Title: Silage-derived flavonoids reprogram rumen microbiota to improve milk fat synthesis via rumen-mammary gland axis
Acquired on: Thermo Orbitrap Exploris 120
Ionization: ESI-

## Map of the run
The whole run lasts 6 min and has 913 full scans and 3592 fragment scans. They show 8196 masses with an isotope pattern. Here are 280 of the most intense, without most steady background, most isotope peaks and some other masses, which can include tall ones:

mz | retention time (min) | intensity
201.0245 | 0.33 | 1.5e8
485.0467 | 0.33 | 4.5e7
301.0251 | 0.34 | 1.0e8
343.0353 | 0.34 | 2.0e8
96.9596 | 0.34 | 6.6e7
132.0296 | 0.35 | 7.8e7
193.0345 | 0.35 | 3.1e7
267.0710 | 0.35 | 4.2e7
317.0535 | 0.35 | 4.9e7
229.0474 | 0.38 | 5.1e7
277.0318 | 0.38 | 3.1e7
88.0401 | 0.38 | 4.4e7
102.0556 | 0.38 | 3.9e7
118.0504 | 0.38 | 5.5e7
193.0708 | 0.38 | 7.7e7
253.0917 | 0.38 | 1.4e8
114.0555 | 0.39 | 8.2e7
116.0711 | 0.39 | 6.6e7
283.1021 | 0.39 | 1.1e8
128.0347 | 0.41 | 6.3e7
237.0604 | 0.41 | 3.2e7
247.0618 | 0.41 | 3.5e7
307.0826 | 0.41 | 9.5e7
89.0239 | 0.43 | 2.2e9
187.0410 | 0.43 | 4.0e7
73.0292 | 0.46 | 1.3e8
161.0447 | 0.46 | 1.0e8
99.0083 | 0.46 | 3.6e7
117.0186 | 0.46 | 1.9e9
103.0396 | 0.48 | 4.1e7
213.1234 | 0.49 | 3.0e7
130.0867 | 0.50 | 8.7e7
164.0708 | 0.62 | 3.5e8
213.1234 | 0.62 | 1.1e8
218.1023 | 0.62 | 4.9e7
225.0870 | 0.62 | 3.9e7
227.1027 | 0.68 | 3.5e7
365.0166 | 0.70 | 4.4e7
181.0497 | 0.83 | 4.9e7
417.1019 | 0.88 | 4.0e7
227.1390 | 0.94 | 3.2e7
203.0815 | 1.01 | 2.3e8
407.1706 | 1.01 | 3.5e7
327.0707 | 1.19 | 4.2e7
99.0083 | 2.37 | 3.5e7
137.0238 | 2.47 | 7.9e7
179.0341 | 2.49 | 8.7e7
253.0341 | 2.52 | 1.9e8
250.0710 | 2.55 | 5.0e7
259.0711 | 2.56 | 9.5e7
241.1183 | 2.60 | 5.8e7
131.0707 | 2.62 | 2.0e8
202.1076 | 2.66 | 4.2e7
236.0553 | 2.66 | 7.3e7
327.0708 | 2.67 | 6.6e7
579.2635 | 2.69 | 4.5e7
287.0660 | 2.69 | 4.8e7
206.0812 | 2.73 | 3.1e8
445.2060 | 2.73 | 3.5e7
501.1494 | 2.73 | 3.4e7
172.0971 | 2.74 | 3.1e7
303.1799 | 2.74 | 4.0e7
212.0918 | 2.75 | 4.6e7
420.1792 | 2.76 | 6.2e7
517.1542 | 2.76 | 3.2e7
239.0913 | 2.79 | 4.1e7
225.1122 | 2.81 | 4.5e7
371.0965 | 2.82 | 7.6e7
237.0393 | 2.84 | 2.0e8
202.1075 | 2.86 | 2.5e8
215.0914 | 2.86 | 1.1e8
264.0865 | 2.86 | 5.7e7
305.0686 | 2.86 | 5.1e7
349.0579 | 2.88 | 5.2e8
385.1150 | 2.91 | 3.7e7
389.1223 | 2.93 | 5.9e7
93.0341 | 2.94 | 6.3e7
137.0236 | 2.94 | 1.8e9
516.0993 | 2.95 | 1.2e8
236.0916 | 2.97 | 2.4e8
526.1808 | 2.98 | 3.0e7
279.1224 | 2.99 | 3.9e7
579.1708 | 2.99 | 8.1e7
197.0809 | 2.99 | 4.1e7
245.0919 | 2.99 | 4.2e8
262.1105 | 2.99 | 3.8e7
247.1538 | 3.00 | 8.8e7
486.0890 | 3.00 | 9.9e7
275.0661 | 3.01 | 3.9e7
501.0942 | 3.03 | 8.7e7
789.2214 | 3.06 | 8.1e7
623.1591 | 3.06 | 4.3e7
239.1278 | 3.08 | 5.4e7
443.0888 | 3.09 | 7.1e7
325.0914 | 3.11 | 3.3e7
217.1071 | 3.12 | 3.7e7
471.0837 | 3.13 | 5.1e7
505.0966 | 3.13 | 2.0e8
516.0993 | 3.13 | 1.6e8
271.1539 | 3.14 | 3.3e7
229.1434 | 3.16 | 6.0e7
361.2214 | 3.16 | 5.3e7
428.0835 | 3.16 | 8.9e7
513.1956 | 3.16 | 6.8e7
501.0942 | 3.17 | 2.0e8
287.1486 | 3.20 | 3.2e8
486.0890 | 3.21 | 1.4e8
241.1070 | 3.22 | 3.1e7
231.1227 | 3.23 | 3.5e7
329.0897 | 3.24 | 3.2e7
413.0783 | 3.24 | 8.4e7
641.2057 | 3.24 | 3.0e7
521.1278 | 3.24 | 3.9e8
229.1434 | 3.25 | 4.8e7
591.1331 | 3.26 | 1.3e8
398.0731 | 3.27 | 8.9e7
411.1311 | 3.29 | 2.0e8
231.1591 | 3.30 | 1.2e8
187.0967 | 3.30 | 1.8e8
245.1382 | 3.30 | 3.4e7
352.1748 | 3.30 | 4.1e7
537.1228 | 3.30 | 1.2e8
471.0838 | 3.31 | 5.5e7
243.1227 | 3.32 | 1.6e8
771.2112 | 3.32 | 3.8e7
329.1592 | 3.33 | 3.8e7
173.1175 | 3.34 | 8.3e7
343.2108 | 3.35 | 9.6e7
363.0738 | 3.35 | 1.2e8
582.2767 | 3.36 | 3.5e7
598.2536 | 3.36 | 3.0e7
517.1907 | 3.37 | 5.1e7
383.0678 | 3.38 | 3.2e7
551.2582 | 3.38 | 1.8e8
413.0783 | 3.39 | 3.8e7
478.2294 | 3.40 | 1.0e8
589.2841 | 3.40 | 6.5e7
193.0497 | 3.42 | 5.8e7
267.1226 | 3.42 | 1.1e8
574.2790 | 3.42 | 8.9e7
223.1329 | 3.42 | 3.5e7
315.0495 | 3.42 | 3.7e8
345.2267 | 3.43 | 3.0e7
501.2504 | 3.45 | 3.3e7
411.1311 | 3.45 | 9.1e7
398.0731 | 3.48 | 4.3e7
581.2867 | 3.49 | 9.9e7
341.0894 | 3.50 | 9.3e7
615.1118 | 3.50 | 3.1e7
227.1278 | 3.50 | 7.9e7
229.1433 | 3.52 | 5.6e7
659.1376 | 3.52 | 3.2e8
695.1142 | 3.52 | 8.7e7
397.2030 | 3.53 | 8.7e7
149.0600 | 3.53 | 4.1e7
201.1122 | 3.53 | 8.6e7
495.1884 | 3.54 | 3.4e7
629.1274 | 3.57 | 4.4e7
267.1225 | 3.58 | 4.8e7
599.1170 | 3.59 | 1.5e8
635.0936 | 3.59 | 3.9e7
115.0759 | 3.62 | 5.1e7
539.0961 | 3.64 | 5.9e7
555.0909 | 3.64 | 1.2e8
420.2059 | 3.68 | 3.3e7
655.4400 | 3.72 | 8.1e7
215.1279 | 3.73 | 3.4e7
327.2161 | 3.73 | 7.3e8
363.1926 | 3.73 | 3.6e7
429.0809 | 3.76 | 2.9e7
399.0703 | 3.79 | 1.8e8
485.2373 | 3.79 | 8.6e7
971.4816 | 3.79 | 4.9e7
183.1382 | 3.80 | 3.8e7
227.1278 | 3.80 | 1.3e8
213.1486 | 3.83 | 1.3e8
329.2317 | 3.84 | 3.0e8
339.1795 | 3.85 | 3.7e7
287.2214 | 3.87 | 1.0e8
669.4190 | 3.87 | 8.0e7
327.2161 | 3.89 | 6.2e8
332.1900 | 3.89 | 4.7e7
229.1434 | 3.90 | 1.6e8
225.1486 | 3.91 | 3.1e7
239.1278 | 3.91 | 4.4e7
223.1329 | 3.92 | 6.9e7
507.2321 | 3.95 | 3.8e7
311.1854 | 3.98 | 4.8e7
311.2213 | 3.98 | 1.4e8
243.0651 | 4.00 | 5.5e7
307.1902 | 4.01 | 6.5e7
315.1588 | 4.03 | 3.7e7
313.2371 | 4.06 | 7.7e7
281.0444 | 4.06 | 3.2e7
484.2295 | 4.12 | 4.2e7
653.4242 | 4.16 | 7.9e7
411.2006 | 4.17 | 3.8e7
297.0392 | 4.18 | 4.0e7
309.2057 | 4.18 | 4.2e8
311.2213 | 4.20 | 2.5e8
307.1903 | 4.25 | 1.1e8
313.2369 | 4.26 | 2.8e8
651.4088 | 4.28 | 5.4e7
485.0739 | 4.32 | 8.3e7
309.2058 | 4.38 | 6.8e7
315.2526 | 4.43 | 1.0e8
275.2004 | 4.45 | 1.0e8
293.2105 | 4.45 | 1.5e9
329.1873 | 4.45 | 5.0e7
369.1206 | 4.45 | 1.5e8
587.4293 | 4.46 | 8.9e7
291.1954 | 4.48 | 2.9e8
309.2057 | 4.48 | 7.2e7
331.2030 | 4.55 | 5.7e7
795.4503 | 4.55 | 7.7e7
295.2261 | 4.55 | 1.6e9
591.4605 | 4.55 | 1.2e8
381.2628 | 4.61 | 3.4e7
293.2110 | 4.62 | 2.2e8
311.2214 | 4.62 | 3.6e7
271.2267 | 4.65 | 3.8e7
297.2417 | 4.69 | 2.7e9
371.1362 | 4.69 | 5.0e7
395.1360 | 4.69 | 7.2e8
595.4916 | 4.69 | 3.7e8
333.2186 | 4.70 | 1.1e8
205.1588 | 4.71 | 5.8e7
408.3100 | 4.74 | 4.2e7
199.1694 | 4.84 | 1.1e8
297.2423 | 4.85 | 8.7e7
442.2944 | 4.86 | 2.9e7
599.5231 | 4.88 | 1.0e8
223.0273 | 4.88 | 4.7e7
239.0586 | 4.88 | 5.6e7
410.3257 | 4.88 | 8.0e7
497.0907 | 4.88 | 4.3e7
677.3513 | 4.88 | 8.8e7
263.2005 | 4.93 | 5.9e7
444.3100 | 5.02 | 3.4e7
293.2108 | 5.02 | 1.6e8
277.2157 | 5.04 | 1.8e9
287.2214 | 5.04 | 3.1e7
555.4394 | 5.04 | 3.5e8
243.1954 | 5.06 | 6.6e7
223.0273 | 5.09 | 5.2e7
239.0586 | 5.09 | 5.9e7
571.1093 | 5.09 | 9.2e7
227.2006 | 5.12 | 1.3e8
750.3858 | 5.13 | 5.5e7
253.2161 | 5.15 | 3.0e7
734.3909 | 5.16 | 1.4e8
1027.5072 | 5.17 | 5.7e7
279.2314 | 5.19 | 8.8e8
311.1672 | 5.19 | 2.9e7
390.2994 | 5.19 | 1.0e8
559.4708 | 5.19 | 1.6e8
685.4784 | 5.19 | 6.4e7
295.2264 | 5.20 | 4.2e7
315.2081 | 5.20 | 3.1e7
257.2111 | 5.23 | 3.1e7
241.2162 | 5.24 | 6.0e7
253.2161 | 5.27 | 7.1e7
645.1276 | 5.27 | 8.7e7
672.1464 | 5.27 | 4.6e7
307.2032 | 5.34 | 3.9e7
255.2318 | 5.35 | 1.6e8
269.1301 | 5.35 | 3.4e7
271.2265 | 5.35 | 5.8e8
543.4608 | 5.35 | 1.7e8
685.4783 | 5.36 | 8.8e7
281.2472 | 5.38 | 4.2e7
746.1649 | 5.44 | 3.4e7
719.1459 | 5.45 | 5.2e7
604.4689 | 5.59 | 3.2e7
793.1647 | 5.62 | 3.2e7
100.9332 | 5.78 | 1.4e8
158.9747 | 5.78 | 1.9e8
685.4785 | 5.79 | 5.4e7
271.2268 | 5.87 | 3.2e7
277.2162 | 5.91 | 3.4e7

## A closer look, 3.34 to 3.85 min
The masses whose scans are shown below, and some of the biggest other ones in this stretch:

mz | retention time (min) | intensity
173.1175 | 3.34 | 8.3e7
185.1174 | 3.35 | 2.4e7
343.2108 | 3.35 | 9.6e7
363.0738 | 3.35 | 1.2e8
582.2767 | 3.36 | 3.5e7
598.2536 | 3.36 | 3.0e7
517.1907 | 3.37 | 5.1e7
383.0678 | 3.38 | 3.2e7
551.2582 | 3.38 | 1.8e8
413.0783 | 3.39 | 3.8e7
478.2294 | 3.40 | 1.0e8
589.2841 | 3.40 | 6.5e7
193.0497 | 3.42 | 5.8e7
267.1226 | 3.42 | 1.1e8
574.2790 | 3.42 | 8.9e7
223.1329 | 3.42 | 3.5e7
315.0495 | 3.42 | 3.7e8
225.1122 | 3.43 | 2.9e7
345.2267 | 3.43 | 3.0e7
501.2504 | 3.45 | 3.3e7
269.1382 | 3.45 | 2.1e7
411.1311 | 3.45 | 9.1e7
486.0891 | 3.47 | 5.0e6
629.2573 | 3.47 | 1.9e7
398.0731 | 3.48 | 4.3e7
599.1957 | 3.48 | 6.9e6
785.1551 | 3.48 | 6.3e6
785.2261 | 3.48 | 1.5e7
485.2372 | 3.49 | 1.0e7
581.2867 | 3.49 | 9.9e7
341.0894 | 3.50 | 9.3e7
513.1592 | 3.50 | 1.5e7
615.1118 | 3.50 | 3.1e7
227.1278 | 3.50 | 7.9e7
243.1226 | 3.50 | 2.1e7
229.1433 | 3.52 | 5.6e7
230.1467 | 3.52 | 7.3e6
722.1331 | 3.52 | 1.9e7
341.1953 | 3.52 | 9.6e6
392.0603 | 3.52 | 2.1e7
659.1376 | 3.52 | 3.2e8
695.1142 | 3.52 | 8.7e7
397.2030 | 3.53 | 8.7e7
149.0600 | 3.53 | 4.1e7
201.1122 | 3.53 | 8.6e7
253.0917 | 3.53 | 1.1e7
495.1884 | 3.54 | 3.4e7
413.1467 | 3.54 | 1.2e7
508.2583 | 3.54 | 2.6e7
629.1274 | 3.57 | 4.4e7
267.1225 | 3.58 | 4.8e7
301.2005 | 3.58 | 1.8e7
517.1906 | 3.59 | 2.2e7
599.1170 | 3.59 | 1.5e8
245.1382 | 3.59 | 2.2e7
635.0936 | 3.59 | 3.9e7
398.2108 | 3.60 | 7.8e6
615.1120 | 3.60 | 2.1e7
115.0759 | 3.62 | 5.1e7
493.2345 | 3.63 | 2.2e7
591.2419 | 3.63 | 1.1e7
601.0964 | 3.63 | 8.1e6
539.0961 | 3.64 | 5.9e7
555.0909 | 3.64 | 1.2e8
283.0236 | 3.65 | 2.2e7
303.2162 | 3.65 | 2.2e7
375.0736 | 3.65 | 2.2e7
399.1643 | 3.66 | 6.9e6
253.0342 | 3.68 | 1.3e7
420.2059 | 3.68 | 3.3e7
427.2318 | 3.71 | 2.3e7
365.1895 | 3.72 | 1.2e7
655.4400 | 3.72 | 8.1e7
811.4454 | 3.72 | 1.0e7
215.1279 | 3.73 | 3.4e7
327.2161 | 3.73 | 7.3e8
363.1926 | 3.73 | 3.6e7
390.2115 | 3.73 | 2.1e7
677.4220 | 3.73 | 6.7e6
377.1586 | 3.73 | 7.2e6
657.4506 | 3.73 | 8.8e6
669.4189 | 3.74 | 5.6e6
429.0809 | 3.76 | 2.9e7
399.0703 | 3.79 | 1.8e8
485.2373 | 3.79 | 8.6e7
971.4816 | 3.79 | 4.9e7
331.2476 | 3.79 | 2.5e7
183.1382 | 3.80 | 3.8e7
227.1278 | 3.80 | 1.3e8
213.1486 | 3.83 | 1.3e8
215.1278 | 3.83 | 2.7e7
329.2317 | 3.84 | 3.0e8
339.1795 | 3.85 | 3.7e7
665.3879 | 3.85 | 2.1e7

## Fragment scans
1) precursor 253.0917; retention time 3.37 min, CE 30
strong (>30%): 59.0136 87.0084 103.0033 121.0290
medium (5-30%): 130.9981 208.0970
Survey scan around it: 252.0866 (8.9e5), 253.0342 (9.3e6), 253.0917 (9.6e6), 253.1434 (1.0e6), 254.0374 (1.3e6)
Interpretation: Composition C9H17O8-; not identified further.
Assigned peaks: 130.9981: C4H3O5-; 121.0290: C7H5O2-; 103.0033: C3H3O4- loss of C6H14O4; 87.0084: C3H3O3- loss of C6H14O5; 59.0136: C2H3O2- loss of C7H14O6
Chance of each structure for C7H14O6 [M+CH3COO]-: Quebrachitol, COC1C(O)C(O)C(O)C(O)C1O: 0.10; Methyl beta-galactoside, COC1OC(CO)C(O)C(O)C1O: 0.04; something else: 0.86

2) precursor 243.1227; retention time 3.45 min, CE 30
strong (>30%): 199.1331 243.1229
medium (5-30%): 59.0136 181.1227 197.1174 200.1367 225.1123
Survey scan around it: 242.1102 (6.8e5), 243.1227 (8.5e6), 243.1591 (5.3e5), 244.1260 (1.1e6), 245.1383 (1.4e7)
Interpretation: Composition C12H19O5-; not identified further.
Assigned peaks: 243.1229: C12H19O5- (precursor); 225.1123: C12H17O4- loss of H2O; 199.1331: C11H19O3- loss of CO2; 197.1174: C11H17O3- loss of CH2O2; 181.1227: C11H17O2- loss of CH2O3; 59.0136: C2H3O2- loss of C10H16O3

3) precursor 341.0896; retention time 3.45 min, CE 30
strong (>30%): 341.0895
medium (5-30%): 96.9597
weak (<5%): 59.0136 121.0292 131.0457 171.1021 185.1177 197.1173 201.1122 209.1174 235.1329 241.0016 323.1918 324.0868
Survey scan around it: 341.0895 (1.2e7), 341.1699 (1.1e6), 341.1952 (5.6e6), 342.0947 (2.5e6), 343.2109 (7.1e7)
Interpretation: C12H21O9S-; most likely C12H22O9S as [M-H]-. No structure assigned.
Assigned peaks: 341.0895: C12H21O9S- (precursor); 241.0016: C6H9O8S- loss of C6H12O; 201.1122: C10H17O4- loss of C2H4O5S; 197.1173: C11H17O3- loss of CH4O6S; 185.1177: C10H17O3- loss of C2H4O6S; 171.1021: C9H15O3- loss of C3H6O6S; 121.0292: C7H5O2-; 96.9597: HO4S-; 59.0136: C2H3O2-

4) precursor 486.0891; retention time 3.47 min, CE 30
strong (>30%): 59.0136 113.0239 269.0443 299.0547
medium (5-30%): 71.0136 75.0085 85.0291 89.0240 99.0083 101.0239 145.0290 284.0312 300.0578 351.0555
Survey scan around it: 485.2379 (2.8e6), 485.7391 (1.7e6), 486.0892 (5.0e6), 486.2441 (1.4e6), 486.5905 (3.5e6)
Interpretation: Low-mass fragments fit 113.0239 C5H5O3-, 101.0239 C4H5O3-, 99.0083 C4H3O3-, 89.0240 C3H5O3-, 85.0291 C4H5O2-, 75.0085 C2H3O3-, 71.0136 C3H3O2-, 59.0136 C2H3O2-. Possible markers: 113.0239 (hexuronic acid or hexose fragment), 89.0240 (lactate). Formula: undetermined. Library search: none. The spectrum may be mixed.

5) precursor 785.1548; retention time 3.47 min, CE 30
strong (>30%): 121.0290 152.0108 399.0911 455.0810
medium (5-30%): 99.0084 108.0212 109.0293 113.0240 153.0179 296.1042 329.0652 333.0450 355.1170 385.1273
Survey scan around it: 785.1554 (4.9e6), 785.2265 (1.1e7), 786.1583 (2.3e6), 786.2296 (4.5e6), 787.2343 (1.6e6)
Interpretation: Composition C36H33O20-; not identified further. This scan alone may not settle the call. The spectrum may be mixed.
Assigned peaks: 455.0810: C19H19O13-; 399.0911: C17H19O11-; 385.1273: C21H21O7-; 355.1170: C20H19O6-; 333.0450: C12H13O11-; 329.0652: C17H13O7-; 153.0179: C7H5O4-; 152.0108: C7H4O4-•; 121.0290: C7H5O2-; 113.0240: C5H5O3-; 109.0293: C6H5O2-; 108.0212: C6H4O2-•; 99.0084: C4H3O3-

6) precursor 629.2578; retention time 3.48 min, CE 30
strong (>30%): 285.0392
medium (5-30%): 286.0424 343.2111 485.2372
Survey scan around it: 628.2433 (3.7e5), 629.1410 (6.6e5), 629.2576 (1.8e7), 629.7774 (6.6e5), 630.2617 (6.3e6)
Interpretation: Best ion formula, uncertain: C33H41O12-.
Assigned peaks: 343.2111: C18H31O6-; 285.0392: C15H9O6-

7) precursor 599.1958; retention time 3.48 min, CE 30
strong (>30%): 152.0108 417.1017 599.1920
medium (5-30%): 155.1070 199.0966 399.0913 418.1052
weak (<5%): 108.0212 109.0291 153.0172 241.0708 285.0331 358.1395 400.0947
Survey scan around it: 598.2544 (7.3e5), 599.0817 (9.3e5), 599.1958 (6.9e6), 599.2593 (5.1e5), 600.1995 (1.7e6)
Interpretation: Low-mass fragments fit 155.1070 C9H15O2-, 109.0291 C6H5O2-. Formula candidates: C28H31N4O11-, score 0.12. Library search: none.

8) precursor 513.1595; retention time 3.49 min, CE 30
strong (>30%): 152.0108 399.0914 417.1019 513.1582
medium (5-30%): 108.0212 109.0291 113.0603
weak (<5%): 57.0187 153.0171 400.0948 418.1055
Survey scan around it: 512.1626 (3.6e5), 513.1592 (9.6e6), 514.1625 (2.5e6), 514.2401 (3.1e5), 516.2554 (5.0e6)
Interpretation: Best ion formula, uncertain: C23H29O13-.
Assigned peaks: 513.1582: C23H29O13- (precursor); 417.1019: C17H21O12- loss of C6H8O; 399.0914: C17H19O11- loss of C6H10O2; 152.0108: C7H4O4-•; 113.0603: C6H9O2-; 109.0291: C6H5O2-

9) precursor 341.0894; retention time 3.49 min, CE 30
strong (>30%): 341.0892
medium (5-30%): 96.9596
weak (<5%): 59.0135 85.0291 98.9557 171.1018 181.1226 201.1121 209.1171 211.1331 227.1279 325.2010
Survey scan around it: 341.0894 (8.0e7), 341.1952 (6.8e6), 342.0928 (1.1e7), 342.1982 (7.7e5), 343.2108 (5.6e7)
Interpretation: C12H21O9S-; most likely C12H22O9S as [M-H]-. No structure assigned.
Assigned peaks: 341.0892: C12H21O9S- (precursor); 201.1121: C10H17O4- loss of C2H4O5S; 181.1226: C11H17O2- loss of CH4O7S; 171.1018: C9H15O3- loss of C3H6O6S; 96.9596: HO4S-; 85.0291: C4H5O2-; 59.0135: C2H3O2-

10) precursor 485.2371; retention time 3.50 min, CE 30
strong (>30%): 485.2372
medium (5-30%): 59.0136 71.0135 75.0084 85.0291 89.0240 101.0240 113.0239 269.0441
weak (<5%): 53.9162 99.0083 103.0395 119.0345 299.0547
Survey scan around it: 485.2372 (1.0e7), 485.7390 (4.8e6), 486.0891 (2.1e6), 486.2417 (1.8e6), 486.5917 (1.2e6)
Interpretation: Reads as multiply charged ion. This ion alone may not settle the call.

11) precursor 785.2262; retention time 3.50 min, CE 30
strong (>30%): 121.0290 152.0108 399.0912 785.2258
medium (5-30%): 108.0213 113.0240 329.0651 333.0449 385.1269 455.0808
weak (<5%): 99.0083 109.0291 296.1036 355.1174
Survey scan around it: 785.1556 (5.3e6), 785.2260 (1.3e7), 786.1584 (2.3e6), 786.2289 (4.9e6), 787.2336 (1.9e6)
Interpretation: Low-mass fragments fit 113.0240 C5H5O3-, 109.0291 C6H5O2-, 99.0083 C4H3O3-. Formula: undetermined. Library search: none.

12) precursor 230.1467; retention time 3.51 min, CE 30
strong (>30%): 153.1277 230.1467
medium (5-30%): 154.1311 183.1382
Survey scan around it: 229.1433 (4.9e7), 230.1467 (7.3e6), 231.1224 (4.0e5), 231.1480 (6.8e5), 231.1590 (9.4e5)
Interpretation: Composition C12H21O4-; not identified further. What was isolated is the M+1 isotope of that ion.

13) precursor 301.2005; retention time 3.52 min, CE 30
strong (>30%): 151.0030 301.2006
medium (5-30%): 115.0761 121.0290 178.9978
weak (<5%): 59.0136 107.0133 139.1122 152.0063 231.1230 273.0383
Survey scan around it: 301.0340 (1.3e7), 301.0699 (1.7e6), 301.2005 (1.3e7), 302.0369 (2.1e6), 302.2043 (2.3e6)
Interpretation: Best ion formula, uncertain: C16H29O5-. The spectrum may be mixed.

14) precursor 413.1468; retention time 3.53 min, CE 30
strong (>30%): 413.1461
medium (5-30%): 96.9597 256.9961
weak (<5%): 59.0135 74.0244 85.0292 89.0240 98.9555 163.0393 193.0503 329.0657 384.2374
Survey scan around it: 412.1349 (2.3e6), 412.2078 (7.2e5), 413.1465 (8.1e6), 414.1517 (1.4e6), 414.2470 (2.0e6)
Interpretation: Best ion formula, uncertain: C16H29O10S-.
Assigned peaks: 413.1461: C16H29O10S- (precursor); 256.9961: C6H9O9S- loss of C10H20O; 193.0503: C10H9O4-; 163.0393: C9H7O3-; 96.9597: HO4S-; 89.0240: C3H5O3-; 85.0292: C4H5O2-; 59.0135: C2H3O2-

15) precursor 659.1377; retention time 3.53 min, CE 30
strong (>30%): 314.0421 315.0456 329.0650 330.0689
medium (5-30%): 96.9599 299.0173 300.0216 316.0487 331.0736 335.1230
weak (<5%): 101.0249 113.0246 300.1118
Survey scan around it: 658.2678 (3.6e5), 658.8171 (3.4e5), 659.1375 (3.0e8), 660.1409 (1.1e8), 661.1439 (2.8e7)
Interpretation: Composition C34H27O14-; not identified further.

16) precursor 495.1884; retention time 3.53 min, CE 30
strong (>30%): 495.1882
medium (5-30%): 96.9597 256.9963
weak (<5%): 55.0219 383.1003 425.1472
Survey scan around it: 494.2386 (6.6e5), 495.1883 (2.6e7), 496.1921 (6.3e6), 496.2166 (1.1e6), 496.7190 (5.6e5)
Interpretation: Best ion formula, uncertain: C21H35O11S-.
Assigned peaks: 495.1882: C21H35O11S- (precursor); 425.1472: C17H29O10S- loss of C4H6O; 383.1003: C14H23O10S- loss of C7H12O; 256.9963: C6H9O9S-; 96.9597: HO4S-

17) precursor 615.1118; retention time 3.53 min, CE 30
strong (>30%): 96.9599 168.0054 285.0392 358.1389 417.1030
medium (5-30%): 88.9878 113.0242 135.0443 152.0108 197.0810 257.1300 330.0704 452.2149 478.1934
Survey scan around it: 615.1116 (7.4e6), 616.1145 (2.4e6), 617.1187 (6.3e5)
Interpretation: Low-mass fragments fit 113.0242 C5H5O3-. Possible markers: 113.0242 (hexuronic acid or hexose fragment). Formula: undetermined. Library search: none.

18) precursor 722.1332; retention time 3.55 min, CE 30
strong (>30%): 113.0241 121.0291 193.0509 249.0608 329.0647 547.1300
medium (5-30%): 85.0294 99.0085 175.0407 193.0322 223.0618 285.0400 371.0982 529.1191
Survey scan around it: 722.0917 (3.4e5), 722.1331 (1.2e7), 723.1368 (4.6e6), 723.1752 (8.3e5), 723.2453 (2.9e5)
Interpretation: Appears at about the same time as scan 15, and the two masses fit one molecule, C34H28O14, as [M-H]- there and [M+NO3]- here. Going by this scan only: Low-mass fragments fit 113.0241 C5H5O3-, 99.0085 C4H3O3-, 85.0294 C4H5O2-. Possible markers: 113.0241 (hexuronic acid or hexose fragment). Formula: undetermined. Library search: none.

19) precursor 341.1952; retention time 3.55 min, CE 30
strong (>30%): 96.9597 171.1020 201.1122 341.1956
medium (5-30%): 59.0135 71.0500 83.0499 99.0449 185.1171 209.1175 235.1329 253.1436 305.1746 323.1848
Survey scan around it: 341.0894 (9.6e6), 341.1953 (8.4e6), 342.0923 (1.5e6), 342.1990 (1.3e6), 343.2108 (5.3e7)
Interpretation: C18H29O6-; most likely C18H30O6 as [M-H]-. No structure assigned. The spectrum may be mixed.
Assigned peaks: 341.1956: C18H29O6- (precursor); 323.1848: C18H27O5- loss of H2O; 305.1746: C18H25O4- loss of 2 H2O; 253.1436: C14H21O4- loss of C4H8O2; 235.1329: C14H19O3- loss of C4H10O3; 209.1175: C12H17O3- loss of C6H12O3; 201.1122: C10H17O4- loss of C8H12O2; 185.1171: C10H17O3- loss of C8H12O3; 171.1020: C9H15O3- loss of C9H14O3; 99.0449: C5H7O2-; 83.0499: C5H7O-; 71.0500: C4H7O-; 59.0135: C2H3O2-

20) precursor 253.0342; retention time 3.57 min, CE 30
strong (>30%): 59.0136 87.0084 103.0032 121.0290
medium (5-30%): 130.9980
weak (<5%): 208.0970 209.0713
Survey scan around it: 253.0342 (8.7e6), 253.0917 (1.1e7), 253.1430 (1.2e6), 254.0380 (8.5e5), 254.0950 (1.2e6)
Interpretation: [M-H]- of C11H10O7; best candidate, uncertain: Benzoyl meso-tartaric acid, O=C(OC(C(=O)O)C(O)C(=O)O)c1ccccc1. The spectrum may be mixed.
Assigned peaks: 130.9980: C4H3O5- loss of C7H6O2; 121.0290: C7H5O2- loss of C4H4O5; 103.0032: C3H3O4- loss of C8H6O3; 87.0084: C3H3O3- loss of C8H6O4; 59.0136: C2H3O2- loss of C9H6O5
Chance of each structure for C11H10O7 [M-H]-: Benzoyl meso-tartaric acid, O=C(OC(C(=O)O)C(O)C(=O)O)c1ccccc1: 0.67; 4-benzoyloxy-2,3-dihydroxy-4-oxobutanoic acid, O=C(OC(=O)C(O)C(O)C(=O)O)c1ccccc1: 0.08; something else: 0.25

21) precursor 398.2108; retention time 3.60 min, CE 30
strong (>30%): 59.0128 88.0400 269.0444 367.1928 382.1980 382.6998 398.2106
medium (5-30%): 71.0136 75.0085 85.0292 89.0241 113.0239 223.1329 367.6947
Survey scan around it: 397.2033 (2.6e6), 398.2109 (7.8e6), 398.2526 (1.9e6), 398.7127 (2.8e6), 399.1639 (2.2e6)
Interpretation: Low-mass fragments fit 113.0239 C5H5O3-, 89.0241 C3H5O3-, 88.0400 C3H6NO2-, 85.0292 C4H5O2-, 75.0085 C2H3O3-, 71.0136 C3H3O2-. Possible markers: 89.0241 (lactate). Formula: undetermined. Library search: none. The spectrum may be mixed.

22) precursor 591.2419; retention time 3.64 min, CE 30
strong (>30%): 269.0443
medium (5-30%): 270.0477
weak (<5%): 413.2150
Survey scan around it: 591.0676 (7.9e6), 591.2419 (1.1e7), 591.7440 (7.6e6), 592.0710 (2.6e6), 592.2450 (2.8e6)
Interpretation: Reads as multiply charged ion. This ion alone may not settle the call. The spectrum may be mixed.

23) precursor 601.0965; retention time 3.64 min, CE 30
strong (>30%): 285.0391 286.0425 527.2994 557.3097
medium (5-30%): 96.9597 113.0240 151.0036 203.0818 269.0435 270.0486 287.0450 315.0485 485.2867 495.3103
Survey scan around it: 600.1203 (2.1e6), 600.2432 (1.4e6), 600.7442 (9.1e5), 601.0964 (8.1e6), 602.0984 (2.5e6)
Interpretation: Best ion formula, uncertain: C31H21O13-. This ion alone may not settle the call.

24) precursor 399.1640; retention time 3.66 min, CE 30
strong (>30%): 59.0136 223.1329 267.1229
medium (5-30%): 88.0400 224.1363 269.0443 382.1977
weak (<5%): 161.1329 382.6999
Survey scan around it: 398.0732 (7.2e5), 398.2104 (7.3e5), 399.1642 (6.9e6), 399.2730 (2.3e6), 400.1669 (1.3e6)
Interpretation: Best ion formula, uncertain: C19H27O9-.
Assigned peaks: 267.1229: C14H19O5- loss of C5H8O4; 223.1329: C13H19O3- loss of C6H8O6; 161.1329: C12H17-; 59.0136: C2H3O2-

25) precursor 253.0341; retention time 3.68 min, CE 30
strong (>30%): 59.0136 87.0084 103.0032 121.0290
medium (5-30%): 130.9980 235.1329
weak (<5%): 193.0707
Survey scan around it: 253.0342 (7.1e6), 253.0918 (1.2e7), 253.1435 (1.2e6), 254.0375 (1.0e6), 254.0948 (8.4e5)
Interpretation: [M-H]- of C11H10O7; best candidate, uncertain: Benzoyl meso-tartaric acid, O=C(OC(C(=O)O)C(O)C(=O)O)c1ccccc1. The spectrum may be mixed.
Assigned peaks: 130.9980: C4H3O5- loss of C7H6O2; 121.0290: C7H5O2- loss of C4H4O5; 103.0032: C3H3O4- loss of C8H6O3; 87.0084: C3H3O3- loss of C8H6O4; 59.0136: C2H3O2- loss of C9H6O5
Chance of each structure for C11H10O7 [M-H]-: Benzoyl meso-tartaric acid, O=C(OC(C(=O)O)C(O)C(=O)O)c1ccccc1: 0.66; 4-benzoyloxy-2,3-dihydroxy-4-oxobutanoic acid, O=C(OC(=O)C(O)C(O)C(=O)O)c1ccccc1: 0.08; something else: 0.26

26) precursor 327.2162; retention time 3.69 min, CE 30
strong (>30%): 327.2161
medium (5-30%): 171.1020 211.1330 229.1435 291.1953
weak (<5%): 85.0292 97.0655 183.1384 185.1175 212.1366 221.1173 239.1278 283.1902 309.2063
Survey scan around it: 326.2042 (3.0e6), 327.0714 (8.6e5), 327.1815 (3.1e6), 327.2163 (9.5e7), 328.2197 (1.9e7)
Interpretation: C18H32O5, seen as [M-H]-: FA 18:2;O3.
Assigned peaks: 327.2161: C18H31O5- (precursor); 291.1953: C18H27O3- loss of 2 H2O; 239.1278: C13H19O4- loss of C5H12O; 229.1435: C12H21O4- loss of C6H10O; 211.1330: C12H19O3- loss of C6H12O2; 185.1175: C10H17O3- loss of C8H14O2; 183.1384: C11H19O2- loss of C7H12O3; 171.1020: C9H15O3- loss of C9H16O2; 97.0655: C6H9O-; 85.0292: C4H5O2-

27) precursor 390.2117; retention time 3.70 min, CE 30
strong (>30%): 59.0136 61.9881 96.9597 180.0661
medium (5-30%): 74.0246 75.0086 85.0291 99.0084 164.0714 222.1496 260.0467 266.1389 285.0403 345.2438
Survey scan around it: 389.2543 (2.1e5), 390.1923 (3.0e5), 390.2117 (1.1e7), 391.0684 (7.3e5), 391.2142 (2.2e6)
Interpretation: Comes out with scan 26, and together they fit one molecule, C18H32O5, as [M-H]- there and [M+NO3]- here. From this scan alone: Low-mass fragments fit 99.0084 C4H3O3-, 85.0291 C4H5O2-, 75.0086 C2H3O3-, 74.0246 C2H4NO2-, 59.0136 C2H3O2-. Possible markers: 74.0246 (glycinate). Formula: undetermined. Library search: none.

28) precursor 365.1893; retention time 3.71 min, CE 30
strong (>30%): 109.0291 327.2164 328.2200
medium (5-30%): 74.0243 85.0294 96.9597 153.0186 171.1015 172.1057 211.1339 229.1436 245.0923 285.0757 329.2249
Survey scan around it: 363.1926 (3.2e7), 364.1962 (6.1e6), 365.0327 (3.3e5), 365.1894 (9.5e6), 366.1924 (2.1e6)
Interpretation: Low-mass fragments fit 171.1015 C9H15O3-, 109.0291 C6H5O2-, 85.0294 C4H5O2-, 74.0243 C2H4NO2-. Formula: undetermined. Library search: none.

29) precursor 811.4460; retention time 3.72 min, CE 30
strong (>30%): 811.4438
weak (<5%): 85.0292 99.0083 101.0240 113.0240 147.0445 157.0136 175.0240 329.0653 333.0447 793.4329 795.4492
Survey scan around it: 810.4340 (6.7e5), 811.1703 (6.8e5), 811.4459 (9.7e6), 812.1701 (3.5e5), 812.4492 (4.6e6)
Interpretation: C42H67O15-; most likely C42H68O15 as [M-H]-. No structure assigned.
Assigned peaks: 811.4438: C42H67O15- (precursor); 793.4329: C42H65O14- loss of H2O; 333.0447: C12H13O11-; 329.0653: C17H13O7-; 175.0240: C6H7O6-; 157.0136: C6H5O5-; 147.0445: C9H7O2-; 113.0240: C5H5O3-; 101.0240: C4H5O3-; 99.0083: C4H3O3-; 85.0292: C4H5O2-

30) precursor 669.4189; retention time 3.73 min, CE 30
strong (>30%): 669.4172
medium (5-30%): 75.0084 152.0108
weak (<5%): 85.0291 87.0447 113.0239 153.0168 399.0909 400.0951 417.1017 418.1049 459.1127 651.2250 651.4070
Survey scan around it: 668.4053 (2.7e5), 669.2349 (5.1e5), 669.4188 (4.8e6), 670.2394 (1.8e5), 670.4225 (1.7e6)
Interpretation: C36H61O11-; most likely C36H62O11 as [M-H]-. No structure assigned. This scan alone may not settle the call.
Assigned peaks: 669.4172: C36H61O11- (precursor); 651.4070: C36H59O10- loss of H2O; 152.0108: C7H4O4-•; 113.0239: C5H5O3-; 87.0447: C4H7O2-; 85.0291: C4H5O2-; 75.0084: C2H3O3-

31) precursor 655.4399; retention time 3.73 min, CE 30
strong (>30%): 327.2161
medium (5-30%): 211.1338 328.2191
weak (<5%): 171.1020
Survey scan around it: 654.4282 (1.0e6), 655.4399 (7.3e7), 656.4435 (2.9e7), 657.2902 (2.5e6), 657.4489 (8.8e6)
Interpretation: Elutes with scan 26, and the two masses fit one molecule, C18H32O5, as [M-H]- there and [2M-H]- here. So this ion is probably C36H63O10-.
Assigned peaks: 327.2161: C18H31O5-; 211.1338: C12H19O3-; 171.1020: C9H15O3-

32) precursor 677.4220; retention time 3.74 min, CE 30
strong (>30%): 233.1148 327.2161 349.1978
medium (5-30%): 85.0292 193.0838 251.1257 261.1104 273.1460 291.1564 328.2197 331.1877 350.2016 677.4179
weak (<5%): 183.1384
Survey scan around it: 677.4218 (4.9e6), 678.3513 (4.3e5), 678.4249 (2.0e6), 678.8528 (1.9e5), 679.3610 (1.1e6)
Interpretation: Comes out with scan 26, and together they fit one molecule, C18H32O5, as [M-H]- there and [2M+Na-2H]- here. That would make the ion C36H62NaO10-.
Assigned peaks: 677.4179: C36H62NaO10- (precursor); 349.1978: C18H30NaO5-; 331.1877: C18H28NaO4-; 327.2161: C18H31O5-; 291.1564: C15H24NaO4-; 273.1460: C15H22NaO3-; 261.1104: C13H18NaO4-; 251.1257: C12H20NaO4-; 233.1148: C12H18NaO3-; 193.0838: C9H14NaO3-; 183.1384: C11H19O2-; 85.0292: C4H5O2-

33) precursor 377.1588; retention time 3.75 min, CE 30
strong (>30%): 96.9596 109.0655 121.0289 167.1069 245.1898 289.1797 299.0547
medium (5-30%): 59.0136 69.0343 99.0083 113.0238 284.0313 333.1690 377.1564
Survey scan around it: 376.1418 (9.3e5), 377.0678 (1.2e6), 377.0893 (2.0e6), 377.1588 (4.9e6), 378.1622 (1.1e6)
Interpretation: C20H25O7-; most likely C20H26O7 as [M-H]-. No structure assigned.
Assigned peaks: 377.1564: C20H25O7- (precursor); 333.1690: C19H25O5- loss of CO2; 289.1797: C18H25O3- loss of C2O4; 245.1898: C17H25O- loss of C3O6; 167.1069: C10H15O2-; 121.0289: C7H5O2-; 113.0238: C5H5O3-; 109.0655: C7H9O-; 99.0083: C4H3O3-; 69.0343: C4H5O-; 59.0136: C2H3O2-

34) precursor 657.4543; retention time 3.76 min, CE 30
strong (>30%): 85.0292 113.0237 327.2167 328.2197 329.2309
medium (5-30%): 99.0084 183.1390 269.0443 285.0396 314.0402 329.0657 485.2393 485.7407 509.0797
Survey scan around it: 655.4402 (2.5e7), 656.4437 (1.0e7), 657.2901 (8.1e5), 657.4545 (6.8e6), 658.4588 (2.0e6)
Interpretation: Low-mass fragments fit 113.0237 C5H5O3-, 99.0084 C4H3O3-, 85.0292 C4H5O2-. Possible markers: 113.0237 (hexuronic acid or hexose fragment). Formula: undetermined. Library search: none.

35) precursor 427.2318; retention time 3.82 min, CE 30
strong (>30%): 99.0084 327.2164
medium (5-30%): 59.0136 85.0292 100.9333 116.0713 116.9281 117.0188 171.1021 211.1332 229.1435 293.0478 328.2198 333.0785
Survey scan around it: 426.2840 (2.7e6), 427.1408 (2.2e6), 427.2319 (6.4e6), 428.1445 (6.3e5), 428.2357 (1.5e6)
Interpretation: Composition C22H35O8-; not identified further.
Assigned peaks: 327.2164: C18H31O5- loss of C4H4O3; 229.1435: C12H21O4- loss of C10H14O4; 211.1332: C12H19O3-; 171.1021: C9H15O3-; 117.0188: C4H5O4-; 99.0084: C4H3O3-; 85.0292: C4H5O2-; 59.0136: C2H3O2-

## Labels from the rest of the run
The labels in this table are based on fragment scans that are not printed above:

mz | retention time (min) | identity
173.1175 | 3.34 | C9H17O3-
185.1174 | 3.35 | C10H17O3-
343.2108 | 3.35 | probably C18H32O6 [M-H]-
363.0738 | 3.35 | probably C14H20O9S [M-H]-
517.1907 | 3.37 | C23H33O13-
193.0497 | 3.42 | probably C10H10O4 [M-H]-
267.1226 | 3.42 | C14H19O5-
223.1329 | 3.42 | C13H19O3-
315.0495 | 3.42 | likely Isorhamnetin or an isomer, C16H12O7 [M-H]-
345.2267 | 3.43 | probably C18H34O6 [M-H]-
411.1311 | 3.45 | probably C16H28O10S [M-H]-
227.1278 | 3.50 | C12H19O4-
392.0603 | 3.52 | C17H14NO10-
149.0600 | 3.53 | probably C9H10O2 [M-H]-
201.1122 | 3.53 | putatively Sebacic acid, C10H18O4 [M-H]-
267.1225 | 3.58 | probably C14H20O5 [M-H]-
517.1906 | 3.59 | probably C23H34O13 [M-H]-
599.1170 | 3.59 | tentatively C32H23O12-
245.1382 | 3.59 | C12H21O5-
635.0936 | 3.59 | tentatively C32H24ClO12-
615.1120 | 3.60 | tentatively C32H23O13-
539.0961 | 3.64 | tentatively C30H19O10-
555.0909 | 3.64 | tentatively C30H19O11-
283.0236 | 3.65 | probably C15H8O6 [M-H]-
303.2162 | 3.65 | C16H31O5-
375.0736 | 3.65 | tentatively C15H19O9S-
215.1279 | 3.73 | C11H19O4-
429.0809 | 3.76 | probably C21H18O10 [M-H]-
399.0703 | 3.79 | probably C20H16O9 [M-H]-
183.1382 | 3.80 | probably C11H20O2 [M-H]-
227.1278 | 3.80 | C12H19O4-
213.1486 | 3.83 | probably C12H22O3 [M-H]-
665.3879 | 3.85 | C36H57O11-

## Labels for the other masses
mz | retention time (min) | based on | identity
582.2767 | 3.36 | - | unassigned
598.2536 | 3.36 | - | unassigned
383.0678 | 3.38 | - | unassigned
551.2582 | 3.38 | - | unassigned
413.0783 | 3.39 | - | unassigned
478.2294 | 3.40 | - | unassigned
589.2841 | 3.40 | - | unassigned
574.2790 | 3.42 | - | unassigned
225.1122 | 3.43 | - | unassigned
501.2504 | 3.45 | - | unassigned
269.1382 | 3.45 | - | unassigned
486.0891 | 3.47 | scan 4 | unassigned
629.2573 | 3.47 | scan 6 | tentatively C33H41O12-
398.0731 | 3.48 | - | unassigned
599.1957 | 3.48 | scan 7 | unassigned
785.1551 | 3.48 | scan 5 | probably C36H33O20- (the spectrum may be mixed)
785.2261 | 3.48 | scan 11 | unassigned
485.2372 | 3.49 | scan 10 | probably a multiply charged ion
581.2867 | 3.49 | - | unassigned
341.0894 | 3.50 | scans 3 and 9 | probably C12H22O9S [M-H]-
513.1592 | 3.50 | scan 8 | tentatively C23H29O13-
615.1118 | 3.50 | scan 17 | unassigned
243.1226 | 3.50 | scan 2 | C12H19O5-
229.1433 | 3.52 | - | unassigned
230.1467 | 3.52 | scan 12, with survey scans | probably an isotope peak of 229.1433
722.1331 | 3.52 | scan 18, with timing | probably [M+NO3]- of the molecule that gives 659.1376 (C34H28O14)
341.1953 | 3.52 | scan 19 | probably C18H30O6 [M-H]- (the spectrum may be mixed)
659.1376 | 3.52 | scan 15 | probably C34H27O14-, which with 695.1142 and 722.1331 fits [M-H]- of C34H28O14
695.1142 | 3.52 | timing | probably [M+Cl]- of the molecule that gives 659.1376 (C34H28O14)
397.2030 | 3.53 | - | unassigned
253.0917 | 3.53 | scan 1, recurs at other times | C9H17O8- (perhaps background, or a peak's tail)
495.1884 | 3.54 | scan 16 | tentatively C21H35O11S-
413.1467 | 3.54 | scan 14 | tentatively C16H29O10S-
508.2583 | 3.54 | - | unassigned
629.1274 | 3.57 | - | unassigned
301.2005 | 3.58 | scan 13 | tentatively C16H29O5- (the spectrum may be mixed)
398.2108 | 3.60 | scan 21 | unassigned
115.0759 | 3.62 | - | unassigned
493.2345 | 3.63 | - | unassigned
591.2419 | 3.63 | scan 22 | probably a multiply charged ion
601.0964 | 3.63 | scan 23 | tentatively C31H21O13-
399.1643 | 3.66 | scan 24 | tentatively C19H27O9-
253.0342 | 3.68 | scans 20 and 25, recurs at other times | tentatively Benzoyl meso-tartaric acid, C11H10O7 [M-H]- (the spectrum may be mixed) (perhaps background, or a peak's tail)
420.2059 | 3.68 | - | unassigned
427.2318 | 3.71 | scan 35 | C22H35O8-
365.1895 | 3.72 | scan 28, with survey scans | probably an isotope peak of 363.1926
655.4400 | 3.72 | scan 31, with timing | probably [2M-H]- of the molecule that gives 327.2161 (putatively FA 18:2;O3)
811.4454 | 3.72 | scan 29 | probably C42H68O15 [M-H]-
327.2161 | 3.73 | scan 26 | putatively FA 18:2;O3, C18H32O5 [M-H]-
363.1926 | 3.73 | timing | probably [M+Cl]- of the molecule that gives 327.2161 (putatively FA 18:2;O3)
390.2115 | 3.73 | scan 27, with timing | probably [M+NO3]- of the molecule that gives 327.2161 (putatively FA 18:2;O3)
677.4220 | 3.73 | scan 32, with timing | probably [2M+Na-2H]- of the molecule that gives 327.2161 (putatively FA 18:2;O3)
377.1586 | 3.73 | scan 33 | probably C20H26O7 [M-H]-
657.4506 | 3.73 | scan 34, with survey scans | probably an isotope peak of 655.4400
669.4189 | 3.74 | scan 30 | probably C36H62O11 [M-H]-
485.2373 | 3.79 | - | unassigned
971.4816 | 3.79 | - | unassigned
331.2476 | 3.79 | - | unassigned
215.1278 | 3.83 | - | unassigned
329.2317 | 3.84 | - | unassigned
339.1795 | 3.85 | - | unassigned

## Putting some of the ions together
- At 3.52 min, 3 masses probably come from one molecule, C34H28O14: 659.1376 [M-H]-, 695.1142 [M+Cl]- and 722.1331 [M+NO3]-.
- At 3.73 min, 5 masses probably come from one molecule, putatively FA 18:2;O3 (C18H32O5): 327.2161 [M-H]-, 363.1926 [M+Cl]-, 390.2115 [M+NO3]-, 655.4400 [2M-H]- and 677.4220 [2M+Na-2H]-.